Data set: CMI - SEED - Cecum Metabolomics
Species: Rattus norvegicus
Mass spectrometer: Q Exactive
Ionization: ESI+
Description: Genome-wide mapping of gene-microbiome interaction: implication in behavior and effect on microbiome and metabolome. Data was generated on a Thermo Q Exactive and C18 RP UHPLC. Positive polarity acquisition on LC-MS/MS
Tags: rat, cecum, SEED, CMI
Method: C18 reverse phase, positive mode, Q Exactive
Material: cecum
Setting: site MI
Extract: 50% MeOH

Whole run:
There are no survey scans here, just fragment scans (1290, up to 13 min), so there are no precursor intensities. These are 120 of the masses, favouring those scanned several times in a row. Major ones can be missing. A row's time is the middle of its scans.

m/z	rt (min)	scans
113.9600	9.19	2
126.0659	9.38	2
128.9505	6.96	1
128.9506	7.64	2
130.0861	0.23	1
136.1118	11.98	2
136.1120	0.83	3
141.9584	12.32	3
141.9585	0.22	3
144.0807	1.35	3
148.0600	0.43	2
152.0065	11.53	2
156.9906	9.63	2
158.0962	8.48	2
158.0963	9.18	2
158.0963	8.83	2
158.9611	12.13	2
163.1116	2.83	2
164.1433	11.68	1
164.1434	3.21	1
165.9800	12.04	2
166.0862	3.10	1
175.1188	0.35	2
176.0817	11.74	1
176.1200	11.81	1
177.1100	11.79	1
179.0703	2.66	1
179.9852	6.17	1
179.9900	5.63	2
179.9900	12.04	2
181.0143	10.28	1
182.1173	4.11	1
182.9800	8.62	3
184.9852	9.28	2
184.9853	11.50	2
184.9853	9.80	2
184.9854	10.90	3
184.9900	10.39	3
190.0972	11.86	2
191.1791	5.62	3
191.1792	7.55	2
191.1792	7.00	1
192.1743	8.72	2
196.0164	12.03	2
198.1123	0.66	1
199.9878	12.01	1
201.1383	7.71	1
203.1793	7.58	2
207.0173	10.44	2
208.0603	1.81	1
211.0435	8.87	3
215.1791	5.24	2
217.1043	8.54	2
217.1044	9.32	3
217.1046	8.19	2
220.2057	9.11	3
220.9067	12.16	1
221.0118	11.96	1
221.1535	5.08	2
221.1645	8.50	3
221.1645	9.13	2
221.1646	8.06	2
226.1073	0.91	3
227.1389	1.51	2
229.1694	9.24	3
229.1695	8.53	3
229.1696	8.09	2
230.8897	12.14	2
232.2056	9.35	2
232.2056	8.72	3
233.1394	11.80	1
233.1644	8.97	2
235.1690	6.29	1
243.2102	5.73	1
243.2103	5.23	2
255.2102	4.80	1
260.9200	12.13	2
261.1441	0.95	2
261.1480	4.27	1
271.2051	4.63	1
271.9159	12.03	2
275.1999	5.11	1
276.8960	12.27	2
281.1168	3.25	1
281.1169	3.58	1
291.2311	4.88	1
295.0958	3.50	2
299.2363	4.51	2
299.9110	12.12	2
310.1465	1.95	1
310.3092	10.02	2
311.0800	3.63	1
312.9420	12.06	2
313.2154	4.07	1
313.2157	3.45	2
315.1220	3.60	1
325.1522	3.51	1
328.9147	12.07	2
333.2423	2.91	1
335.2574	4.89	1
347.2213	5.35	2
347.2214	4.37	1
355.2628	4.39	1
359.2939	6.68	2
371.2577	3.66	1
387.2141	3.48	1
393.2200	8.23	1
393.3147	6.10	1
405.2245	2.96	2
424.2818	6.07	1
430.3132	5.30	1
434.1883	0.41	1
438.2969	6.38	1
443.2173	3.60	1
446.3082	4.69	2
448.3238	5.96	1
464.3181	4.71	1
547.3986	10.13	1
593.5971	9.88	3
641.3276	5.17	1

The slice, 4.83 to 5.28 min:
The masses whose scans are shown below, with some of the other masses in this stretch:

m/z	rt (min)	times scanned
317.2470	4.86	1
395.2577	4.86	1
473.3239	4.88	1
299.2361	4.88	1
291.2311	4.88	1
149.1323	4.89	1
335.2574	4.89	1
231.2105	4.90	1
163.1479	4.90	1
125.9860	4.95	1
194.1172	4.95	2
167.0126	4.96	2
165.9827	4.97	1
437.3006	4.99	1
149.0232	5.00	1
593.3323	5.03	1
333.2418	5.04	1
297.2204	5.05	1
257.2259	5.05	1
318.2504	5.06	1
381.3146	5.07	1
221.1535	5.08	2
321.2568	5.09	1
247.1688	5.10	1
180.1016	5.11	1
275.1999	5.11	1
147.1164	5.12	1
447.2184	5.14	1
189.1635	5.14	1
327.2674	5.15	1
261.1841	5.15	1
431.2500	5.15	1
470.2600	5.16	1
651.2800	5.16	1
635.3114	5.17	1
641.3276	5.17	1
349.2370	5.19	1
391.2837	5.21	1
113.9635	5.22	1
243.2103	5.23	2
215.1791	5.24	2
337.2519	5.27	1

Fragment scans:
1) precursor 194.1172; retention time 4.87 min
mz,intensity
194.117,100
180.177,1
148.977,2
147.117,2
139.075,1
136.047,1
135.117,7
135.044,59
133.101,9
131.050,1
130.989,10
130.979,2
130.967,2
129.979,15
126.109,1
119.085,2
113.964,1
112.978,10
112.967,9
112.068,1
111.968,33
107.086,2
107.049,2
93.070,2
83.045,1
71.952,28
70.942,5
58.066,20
C11H16NO2+; most likely C11H16NO2 as [M]+. No structure assigned.

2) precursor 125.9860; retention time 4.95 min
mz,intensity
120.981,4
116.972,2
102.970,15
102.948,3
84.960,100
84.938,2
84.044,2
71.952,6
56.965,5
Reads as calcium adduct ion (CaC3H4NO2+).

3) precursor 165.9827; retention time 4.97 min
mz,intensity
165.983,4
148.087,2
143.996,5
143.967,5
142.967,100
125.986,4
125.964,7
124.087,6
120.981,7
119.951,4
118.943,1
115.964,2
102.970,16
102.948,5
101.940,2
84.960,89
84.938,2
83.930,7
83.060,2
Reads as inorganic or metal-containing ion.

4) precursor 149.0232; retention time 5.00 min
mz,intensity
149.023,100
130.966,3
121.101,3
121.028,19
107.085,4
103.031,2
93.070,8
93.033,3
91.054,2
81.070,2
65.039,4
Composition C8H5O3+; not identified further.
Peak assignments:
65.039: C5H5+ (loss of C3O3)
93.033: C6H5O+ (loss of C2O2)
121.028: C7H5O2+ (loss of CO)
149.023: precursor

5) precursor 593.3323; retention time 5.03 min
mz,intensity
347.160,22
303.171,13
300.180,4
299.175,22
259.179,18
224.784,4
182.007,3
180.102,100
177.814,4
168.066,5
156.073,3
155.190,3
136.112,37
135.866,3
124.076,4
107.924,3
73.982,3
Tentatively Urobilinogen, CCC1=C(C)C(Cc2[nH]c(Cc3[nH]c(CC4NC(=O)C(C)=C4CC)c(C)c3CCC(=O)O)c(CCC(=O)O)c2C)NC1=O (C33H44N4O6, [M+H]+). Class: Tetrapyrroles and derivatives.
Candidates for C33H44N4O6 [M+H]+, with the chance of each:
Urobilinogen, CCC1=C(C)C(Cc2[nH]c(Cc3[nH]c(CC4NC(=O)C(C)=C4CC)c(C)c3CCC(=O)O)c(CCC(=O)O)c2C)NC1=O 0.61
CCC1=C(C)C(Cc2[nH]c(Cc3[nH]c(CC4NC(=O)C(CC)=C4C)c(C)c3CCC(=O)O)c(CCC(=O)O)c2C)NC1=O 0.08
something else 0.31
Peak assignments:
124.076: C7H10NO+
136.112: C9H14N+
168.066: C8H10NO3+
180.102: C10H14NO2+
259.179: C16H23N2O+
299.175: C18H23N2O2+
303.171: C17H23N2O3+
347.160: C18H23N2O5+

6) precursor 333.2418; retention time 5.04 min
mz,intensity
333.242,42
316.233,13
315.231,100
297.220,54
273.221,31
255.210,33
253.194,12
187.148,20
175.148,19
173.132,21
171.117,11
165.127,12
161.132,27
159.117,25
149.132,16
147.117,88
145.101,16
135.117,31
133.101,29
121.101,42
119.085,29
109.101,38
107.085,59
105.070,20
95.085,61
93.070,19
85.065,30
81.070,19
C21H33O3+; most likely C21H32O3 as [M+H]+. No structure assigned.
Candidates for C21H32O3 [M+H]+, with the chance of each:
Alfaxalone, CC(=O)C1CCC2C3CCC4CC(O)CCC4(C)C3C(=O)CC12C 0.24
CC(=O)C1CCC2C3CCC4CCC(O)CC4(C)C3C(=O)CC12C 0.06
CC(=O)C1CCC2C3CCC4CCCC(O)C4(C)C3C(=O)CC12C 0.05
CC(=O)C1CCC2C3CCC4CC(O)C(=O)CC4(C)C3CCC12C 0.05
CC(=O)C1CCC2(C)C(CCC3C4CCC(=O)OC4(C)CCC32)C1 (in silico) 0.03
something else 0.57
Peak assignments:
81.070: C6H9+
85.065: C5H9O+
93.070: C7H9+
95.085: C7H11+
105.070: C8H9+
107.085: C8H11+
109.101: C8H13+
119.085: C9H11+
121.101: C9H13+
133.101: C10H13+
135.117: C10H15+ (loss of C11H18O3)
145.101: C11H13+ (loss of C10H20O3)
147.117: C11H15+ (loss of C10H18O3)
149.132: C11H17+ (loss of C10H16O3)
159.117: C12H15+ (loss of C9H18O3)
161.132: C12H17+ (loss of C9H16O3)
165.127: C11H17O+ (loss of C10H16O2)
171.117: C13H15+ (loss of C8H18O3)
173.132: C13H17+ (loss of C8H16O3)
175.148: C13H19+ (loss of C8H14O3)
187.148: C14H19+ (loss of C7H14O3)
253.194: C19H25+
255.210: C19H27+ (loss of C2H6O3)
273.221: C19H29O+ (loss of C2H4O2)
297.220: C21H29O+ (loss of 2 H2O)
315.231: C21H31O2+ (loss of H2O)
333.242: precursor

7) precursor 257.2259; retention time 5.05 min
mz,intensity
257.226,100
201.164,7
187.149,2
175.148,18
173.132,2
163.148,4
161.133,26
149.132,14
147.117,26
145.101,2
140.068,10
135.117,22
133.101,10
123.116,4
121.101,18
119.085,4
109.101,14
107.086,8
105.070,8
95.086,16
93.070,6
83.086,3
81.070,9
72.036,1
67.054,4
Composition C19H29+; not identified further. Class: Steroids and steroid derivatives.
Candidates, with the chance of each:
Androstane-3,17-diol, CC12CCC3C(CCC4CC(O)CCC43C)C1CCC2O as [M+H-2H2O]+ 0.17
CC12CCCC1C1CC=C3CC(O)CCC3(C)C1CC2 as [M+H-H2O]+ 0.09
CC12CCCC=C1CCC1C2CCC2(C)C(O)CCC12 as [M+H-H2O]+ 0.09
something else 0.65
Peak assignments:
67.054: C5H7+ (loss of C14H22)
81.070: C6H9+ (loss of C13H20)
83.086: C6H11+ (loss of C13H18)
93.070: C7H9+ (loss of C12H20)
95.086: C7H11+ (loss of C12H18)
105.070: C8H9+ (loss of C11H20)
107.086: C8H11+ (loss of C11H18)
109.101: C8H13+ (loss of C11H16)
119.085: C9H11+ (loss of C10H18)
121.101: C9H13+ (loss of C10H16)
123.116: C9H15+ (loss of C10H14)
133.101: C10H13+ (loss of C9H16)
135.117: C10H15+ (loss of C9H14)
145.101: C11H13+ (loss of C8H16)
147.117: C11H15+ (loss of C8H14)
149.132: C11H17+ (loss of C8H12)
161.133: C12H17+ (loss of C7H12)
163.148: C12H19+ (loss of C7H10)
173.132: C13H17+ (loss of C6H12)
175.148: C13H19+ (loss of C6H10)
201.164: C15H21+ (loss of C4H8)
257.226: precursor

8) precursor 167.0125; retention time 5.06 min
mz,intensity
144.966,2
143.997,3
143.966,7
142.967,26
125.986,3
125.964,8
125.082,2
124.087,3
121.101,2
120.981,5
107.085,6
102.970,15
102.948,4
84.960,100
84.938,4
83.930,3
Reads as inorganic or metal-containing ion.

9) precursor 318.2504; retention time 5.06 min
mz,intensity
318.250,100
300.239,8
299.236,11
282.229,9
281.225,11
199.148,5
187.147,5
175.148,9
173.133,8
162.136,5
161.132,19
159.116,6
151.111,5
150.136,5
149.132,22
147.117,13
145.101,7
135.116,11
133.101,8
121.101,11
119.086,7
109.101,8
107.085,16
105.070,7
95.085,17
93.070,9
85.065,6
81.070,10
C21H33O2+; most likely C21H32O2 as [M+H]+. No structure assigned. The selected precursor is its M+1 isotope peak.

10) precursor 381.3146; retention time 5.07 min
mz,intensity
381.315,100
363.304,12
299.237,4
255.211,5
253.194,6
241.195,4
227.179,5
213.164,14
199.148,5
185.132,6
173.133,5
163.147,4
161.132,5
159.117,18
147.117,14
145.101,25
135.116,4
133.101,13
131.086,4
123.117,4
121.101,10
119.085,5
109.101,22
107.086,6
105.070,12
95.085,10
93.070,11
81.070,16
Composition C27H41O+; not identified further. Class: Steroids and steroid derivatives.
Peak assignments:
81.070: C6H9+
93.070: C7H9+
95.085: C7H11+
105.070: C8H9+
107.086: C8H11+
109.101: C8H13+
119.085: C9H11+
121.101: C9H13+
123.117: C9H15+
131.086: C10H11+
133.101: C10H13+
135.116: C10H15+
145.101: C11H13+
147.117: C11H15+
159.117: C12H15+
161.132: C12H17+
163.147: C12H19+
173.133: C13H17+
185.132: C14H17+ (loss of C13H24O)
199.148: C15H19+ (loss of C12H22O)
213.164: C16H21+ (loss of C11H20O)
227.179: C17H23+ (loss of C10H18O)
241.195: C18H25+ (loss of C9H16O)
255.211: C19H27+ (loss of C8H14O)
299.237: C21H31O+ (loss of C6H10)
363.304: C27H39+ (loss of H2O)
381.315: precursor

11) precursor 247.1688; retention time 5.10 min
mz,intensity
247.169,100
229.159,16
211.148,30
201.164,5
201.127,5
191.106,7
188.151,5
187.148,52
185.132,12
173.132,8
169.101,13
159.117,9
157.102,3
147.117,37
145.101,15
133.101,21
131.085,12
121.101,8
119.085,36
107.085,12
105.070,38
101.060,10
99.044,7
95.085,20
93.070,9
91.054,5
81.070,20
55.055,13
Composition C16H23O2+; not identified further.
Peak assignments:
55.055: C4H7+ (loss of C12H16O2)
81.070: C6H9+ (loss of C10H14O2)
91.054: C7H7+ (loss of C9H16O2)
93.070: C7H9+ (loss of C9H14O2)
95.085: C7H11+ (loss of C9H12O2)
99.044: C5H7O2+ (loss of C11H16)
101.060: C5H9O2+ (loss of C11H14)
105.070: C8H9+ (loss of C8H14O2)
107.085: C8H11+ (loss of C8H12O2)
119.085: C9H11+ (loss of C7H12O2)
121.101: C9H13+ (loss of C7H10O2)
131.085: C10H11+ (loss of C6H12O2)
133.101: C10H13+ (loss of C6H10O2)
145.101: C11H13+ (loss of C5H10O2)
147.117: C11H15+ (loss of C5H8O2)
157.102: C12H13+ (loss of C4H10O2)
159.117: C12H15+ (loss of C4H8O2)
169.101: C13H13+
173.132: C13H17+ (loss of C3H6O2)
185.132: C14H17+ (loss of C2H6O2)
187.148: C14H19+ (loss of C2H4O2)
191.106: C12H15O2+ (loss of C4H8)
201.127: C14H17O+ (loss of C2H6O)
201.164: C15H21+ (loss of CH2O2)
211.148: C16H19+ (loss of 2 H2O)
229.159: C16H21O+ (loss of H2O)
247.169: precursor

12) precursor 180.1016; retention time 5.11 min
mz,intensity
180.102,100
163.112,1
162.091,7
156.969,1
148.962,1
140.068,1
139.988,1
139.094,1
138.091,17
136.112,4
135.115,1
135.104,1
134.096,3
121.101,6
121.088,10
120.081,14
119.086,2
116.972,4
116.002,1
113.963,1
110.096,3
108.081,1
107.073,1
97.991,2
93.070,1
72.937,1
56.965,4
Composition C10H14NO2+; not identified further.
Peak assignments:
93.070: C7H9+ (loss of C3H5NO2)
110.096: C7H12N+ (loss of C3H2O2)
119.086: C9H11+ (loss of CH3NO2)
120.081: C8H10N+ (loss of C2H4O2)
121.088: C8H11N+•
121.101: C9H13+ (loss of CHNO2)
134.096: C9H12N+ (loss of CH2O2)
136.112: C9H14N+ (loss of CO2)
138.091: C8H12NO+ (loss of C2H2O)
162.091: C10H12NO+ (loss of H2O)
180.102: precursor

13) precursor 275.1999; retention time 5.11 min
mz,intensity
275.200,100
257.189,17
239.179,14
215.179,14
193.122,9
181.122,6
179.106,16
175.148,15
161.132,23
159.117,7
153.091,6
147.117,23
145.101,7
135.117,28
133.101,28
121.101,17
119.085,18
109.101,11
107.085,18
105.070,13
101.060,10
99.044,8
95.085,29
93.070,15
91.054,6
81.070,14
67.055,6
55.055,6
Composition C18H27O2+; not identified further.
Peak assignments:
55.055: C4H7+
67.055: C5H7+
81.070: C6H9+ (loss of C12H18O2)
91.054: C7H7+ (loss of C11H20O2)
93.070: C7H9+ (loss of C11H18O2)
95.085: C7H11+ (loss of C11H16O2)
99.044: C5H7O2+ (loss of C13H20)
101.060: C5H9O2+ (loss of C13H18)
105.070: C8H9+ (loss of C10H18O2)
107.085: C8H11+ (loss of C10H16O2)
109.101: C8H13+ (loss of C10H14O2)
119.085: C9H11+ (loss of C9H16O2)
121.101: C9H13+ (loss of C9H14O2)
133.101: C10H13+ (loss of C8H14O2)
135.117: C10H15+ (loss of C8H12O2)
145.101: C11H13+ (loss of C7H14O2)
147.117: C11H15+ (loss of C7H12O2)
153.091: C9H13O2+ (loss of C9H14)
159.117: C12H15+ (loss of C6H12O2)
161.132: C12H17+ (loss of C6H10O2)
175.148: C13H19+ (loss of C5H8O2)
179.106: C11H15O2+ (loss of C7H12)
181.122: C11H17O2+ (loss of C7H10)
193.122: C12H17O2+ (loss of C6H10)
215.179: C16H23+ (loss of C2H4O2)
239.179: C18H23+ (loss of 2 H2O)
257.189: C18H25O+ (loss of H2O)
275.200: precursor

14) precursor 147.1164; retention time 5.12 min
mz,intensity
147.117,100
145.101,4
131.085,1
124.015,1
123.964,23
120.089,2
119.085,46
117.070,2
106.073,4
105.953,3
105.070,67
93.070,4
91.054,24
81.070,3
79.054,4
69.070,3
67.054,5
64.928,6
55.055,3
Composition C11H15+; not identified further.
Peak assignments:
55.055: C4H7+ (loss of C7H8)
67.054: C5H7+ (loss of C6H8)
69.070: C5H9+ (loss of C6H6)
79.054: C6H7+ (loss of C5H8)
81.070: C6H9+ (loss of C5H6)
91.054: C7H7+ (loss of C4H8)
93.070: C7H9+ (loss of C4H6)
105.070: C8H9+ (loss of C3H6)
119.085: C9H11+ (loss of C2H4)
147.117: precursor

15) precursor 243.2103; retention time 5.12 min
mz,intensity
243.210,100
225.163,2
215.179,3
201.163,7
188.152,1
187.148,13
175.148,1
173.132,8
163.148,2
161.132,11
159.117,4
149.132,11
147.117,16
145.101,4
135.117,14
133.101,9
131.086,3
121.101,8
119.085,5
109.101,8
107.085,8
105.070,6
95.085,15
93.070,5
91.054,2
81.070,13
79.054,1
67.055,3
Composition C18H27+; not identified further.
Peak assignments:
67.055: C5H7+ (loss of C13H20)
79.054: C6H7+ (loss of C12H20)
81.070: C6H9+ (loss of C12H18)
91.054: C7H7+ (loss of C11H20)
93.070: C7H9+ (loss of C11H18)
95.085: C7H11+ (loss of C11H16)
105.070: C8H9+ (loss of C10H18)
107.085: C8H11+ (loss of C10H16)
109.101: C8H13+ (loss of C10H14)
119.085: C9H11+ (loss of C9H16)
121.101: C9H13+ (loss of C9H14)
131.086: C10H11+ (loss of C8H16)
133.101: C10H13+ (loss of C8H14)
135.117: C10H15+ (loss of C8H12)
145.101: C11H13+ (loss of C7H14)
147.117: C11H15+ (loss of C7H12)
149.132: C11H17+ (loss of C7H10)
159.117: C12H15+ (loss of C6H12)
161.132: C12H17+ (loss of C6H10)
163.148: C12H19+ (loss of C6H8)
173.132: C13H17+ (loss of C5H10)
175.148: C13H19+ (loss of C5H8)
187.148: C14H19+ (loss of C4H8)
201.163: C15H21+ (loss of C3H6)
215.179: C16H23+ (loss of C2H4)
243.210: precursor

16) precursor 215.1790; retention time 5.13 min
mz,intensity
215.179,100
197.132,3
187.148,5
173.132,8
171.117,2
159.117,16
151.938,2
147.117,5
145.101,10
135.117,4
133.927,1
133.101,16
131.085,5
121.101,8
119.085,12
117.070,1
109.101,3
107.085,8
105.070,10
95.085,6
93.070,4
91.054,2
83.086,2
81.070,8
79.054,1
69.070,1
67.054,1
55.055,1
Composition C16H23+; not identified further.
Peak assignments:
55.055: C4H7+ (loss of C12H16)
67.054: C5H7+ (loss of C11H16)
69.070: C5H9+ (loss of C11H14)
79.054: C6H7+ (loss of C10H16)
81.070: C6H9+ (loss of C10H14)
83.086: C6H11+ (loss of C10H12)
91.054: C7H7+ (loss of C9H16)
93.070: C7H9+ (loss of C9H14)
95.085: C7H11+ (loss of C9H12)
105.070: C8H9+ (loss of C8H14)
107.085: C8H11+ (loss of C8H12)
109.101: C8H13+ (loss of C8H10)
117.070: C9H9+ (loss of C7H14)
119.085: C9H11+ (loss of C7H12)
121.101: C9H13+ (loss of C7H10)
131.085: C10H11+ (loss of C6H12)
133.101: C10H13+ (loss of C6H10)
135.117: C10H15+ (loss of C6H8)
145.101: C11H13+ (loss of C5H10)
147.117: C11H15+ (loss of C5H8)
159.117: C12H15+ (loss of C4H8)
171.117: C13H15+ (loss of C3H8)
173.132: C13H17+ (loss of C3H6)
187.148: C14H19+ (loss of C2H4)
215.179: precursor

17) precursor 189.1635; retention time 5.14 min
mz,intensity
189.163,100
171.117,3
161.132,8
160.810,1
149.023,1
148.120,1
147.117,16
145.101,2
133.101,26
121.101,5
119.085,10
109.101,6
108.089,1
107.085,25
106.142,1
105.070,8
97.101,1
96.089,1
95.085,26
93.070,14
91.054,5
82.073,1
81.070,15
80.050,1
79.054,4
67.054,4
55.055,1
Composition C14H21+; not identified further.
Peak assignments:
67.054: C5H7+ (loss of C9H14)
79.054: C6H7+ (loss of C8H14)
81.070: C6H9+ (loss of C8H12)
91.054: C7H7+ (loss of C7H14)
93.070: C7H9+ (loss of C7H12)
95.085: C7H11+ (loss of C7H10)
105.070: C8H9+ (loss of C6H12)
107.085: C8H11+ (loss of C6H10)
109.101: C8H13+ (loss of C6H8)
119.085: C9H11+ (loss of C5H10)
121.101: C9H13+ (loss of C5H8)
133.101: C10H13+ (loss of C4H8)
145.101: C11H13+ (loss of C3H8)
147.117: C11H15+ (loss of C3H6)
161.132: C12H17+ (loss of C2H4)
189.163: precursor

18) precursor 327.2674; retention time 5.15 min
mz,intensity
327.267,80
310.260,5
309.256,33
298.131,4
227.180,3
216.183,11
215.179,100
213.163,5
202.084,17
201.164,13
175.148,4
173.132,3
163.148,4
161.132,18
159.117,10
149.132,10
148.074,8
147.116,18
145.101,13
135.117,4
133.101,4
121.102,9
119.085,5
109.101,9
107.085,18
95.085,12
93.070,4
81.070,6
Composition C23H35O+; not identified further. Class: Steroids and steroid derivatives.
Peak assignments:
81.070: C6H9+
93.070: C7H9+
95.085: C7H11+
107.085: C8H11+
109.101: C8H13+
119.085: C9H11+
121.102: C9H13+
133.101: C10H13+ (loss of C13H22O)
145.101: C11H13+ (loss of C12H22O)
147.116: C11H15+ (loss of C12H20O)
149.132: C11H17+ (loss of C12H18O)
159.117: C12H15+ (loss of C11H20O)
161.132: C12H17+ (loss of C11H18O)
163.148: C12H19+ (loss of C11H16O)
201.164: C15H21+ (loss of C8H14O)
213.163: C16H21+ (loss of C7H14O)
215.179: C16H23+ (loss of C7H12O)
309.256: C23H33+ (loss of H2O)
327.267: precursor

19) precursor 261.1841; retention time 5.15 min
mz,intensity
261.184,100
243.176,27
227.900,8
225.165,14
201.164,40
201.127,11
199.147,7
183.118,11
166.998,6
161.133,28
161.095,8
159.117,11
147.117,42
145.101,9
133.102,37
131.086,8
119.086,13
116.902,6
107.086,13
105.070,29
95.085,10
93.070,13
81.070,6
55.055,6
Composition C17H25O2+; not identified further.
Peak assignments:
55.055: C4H7+
81.070: C6H9+ (loss of C11H16O2)
93.070: C7H9+ (loss of C10H16O2)
95.085: C7H11+ (loss of C10H14O2)
105.070: C8H9+ (loss of C9H16O2)
107.086: C8H11+ (loss of C9H14O2)
119.086: C9H11+ (loss of C8H14O2)
131.086: C10H11+ (loss of C7H14O2)
133.102: C10H13+ (loss of C7H12O2)
145.101: C11H13+ (loss of C6H12O2)
147.117: C11H15+ (loss of C6H10O2)
159.117: C12H15+ (loss of C5H10O2)
161.095: C11H13O+ (loss of C6H12O)
161.133: C12H17+ (loss of C5H8O2)
183.118: C14H15+
199.147: C15H19+ (loss of C2H6O2)
201.127: C14H17O+ (loss of C3H8O)
201.164: C15H21+ (loss of C2H4O2)
261.184: precursor

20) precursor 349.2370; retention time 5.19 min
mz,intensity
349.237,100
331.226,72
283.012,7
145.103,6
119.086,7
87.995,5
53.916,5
Composition C21H33O4+; not identified further.
Candidates for C21H32O4 [M+H]+, with the chance of each:
CC(C)=CCC1C(=O)C(C(=O)CC(C)C)=C(O)C(CCC(C)C)=C1O 0.06
Rhabdastin b, COC(=O)C(C)=C1C(=O)CC2C1(C)CCC1C(C)(C)C(O)CCC21C 0.04
something else 0.90
Peak assignments:
119.086: C9H11+
331.226: C21H31O3+ (loss of H2O)
349.237: precursor

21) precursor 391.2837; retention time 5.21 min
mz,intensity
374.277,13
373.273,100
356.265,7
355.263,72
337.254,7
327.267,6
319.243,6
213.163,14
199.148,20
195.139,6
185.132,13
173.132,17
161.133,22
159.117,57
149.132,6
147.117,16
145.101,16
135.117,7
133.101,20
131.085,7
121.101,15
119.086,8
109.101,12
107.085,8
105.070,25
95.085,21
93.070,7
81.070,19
Composition C24H39O4+; not identified further. Class: Steroids and steroid derivatives.
Peak assignments:
81.070: C6H9+
93.070: C7H9+
95.085: C7H11+
105.070: C8H9+
107.085: C8H11+
109.101: C8H13+
119.086: C9H11+
121.101: C9H13+
131.085: C10H11+
133.101: C10H13+
135.117: C10H15+
145.101: C11H13+
147.117: C11H15+
149.132: C11H17+
159.117: C12H15+
161.133: C12H17+
173.132: C13H17+
185.132: C14H17+
199.148: C15H19+ (loss of C9H20O4)
213.163: C16H21+ (loss of C8H18O4)
327.267: C23H35O+ (loss of CH2O2 + H2O)
355.263: C24H35O2+ (loss of 2 H2O)
373.273: C24H37O3+ (loss of H2O)

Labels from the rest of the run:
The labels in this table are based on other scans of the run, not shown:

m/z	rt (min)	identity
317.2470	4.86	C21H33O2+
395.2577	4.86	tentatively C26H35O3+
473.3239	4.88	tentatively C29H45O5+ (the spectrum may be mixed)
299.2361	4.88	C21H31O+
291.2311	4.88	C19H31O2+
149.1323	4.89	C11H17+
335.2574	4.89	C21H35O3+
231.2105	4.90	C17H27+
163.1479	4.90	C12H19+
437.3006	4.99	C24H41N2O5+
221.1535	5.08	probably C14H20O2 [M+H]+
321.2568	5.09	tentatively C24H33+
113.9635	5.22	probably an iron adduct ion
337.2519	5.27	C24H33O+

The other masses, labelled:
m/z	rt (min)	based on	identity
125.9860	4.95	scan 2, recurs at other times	probably a calcium adduct ion (perhaps background, or a peak's tail)
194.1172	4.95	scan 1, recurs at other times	probably C11H16NO2 [M]+ (perhaps background, or a peak's tail)
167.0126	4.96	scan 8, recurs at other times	probably an inorganic or metal-containing ion (perhaps background, or a peak's tail)
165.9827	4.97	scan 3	probably an inorganic or metal-containing ion
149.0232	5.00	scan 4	C8H5O3+
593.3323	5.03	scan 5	tentatively Urobilinogen, C33H44N4O6 [M+H]+
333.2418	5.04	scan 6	probably C21H32O3 [M+H]+
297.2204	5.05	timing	probably [M+H-2H2O]+ of the molecule that gives 333.2418 (C21H32O3)
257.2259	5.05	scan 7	C19H29+
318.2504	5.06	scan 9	perhaps an isotope peak of C21H33O2+
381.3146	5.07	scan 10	C27H41O+
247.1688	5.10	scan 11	C16H23O2+
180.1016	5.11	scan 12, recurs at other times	C10H14NO2+ (perhaps background, or a peak's tail)
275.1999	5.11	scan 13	C18H27O2+
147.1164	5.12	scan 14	C11H15+
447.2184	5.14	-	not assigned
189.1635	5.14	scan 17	C14H21+
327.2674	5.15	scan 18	C23H35O+
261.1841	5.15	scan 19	C17H25O2+
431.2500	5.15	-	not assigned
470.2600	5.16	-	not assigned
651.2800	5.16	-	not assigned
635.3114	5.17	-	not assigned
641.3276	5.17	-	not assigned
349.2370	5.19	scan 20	C21H33O4+
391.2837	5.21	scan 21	C24H39O4+
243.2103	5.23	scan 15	C18H27+
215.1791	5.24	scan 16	C16H23+

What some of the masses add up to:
- At 5.04 min, 2 masses probably come from one molecule, C21H32O3: 333.2418 [M+H]+ and 297.2204 [M+H-2H2O]+.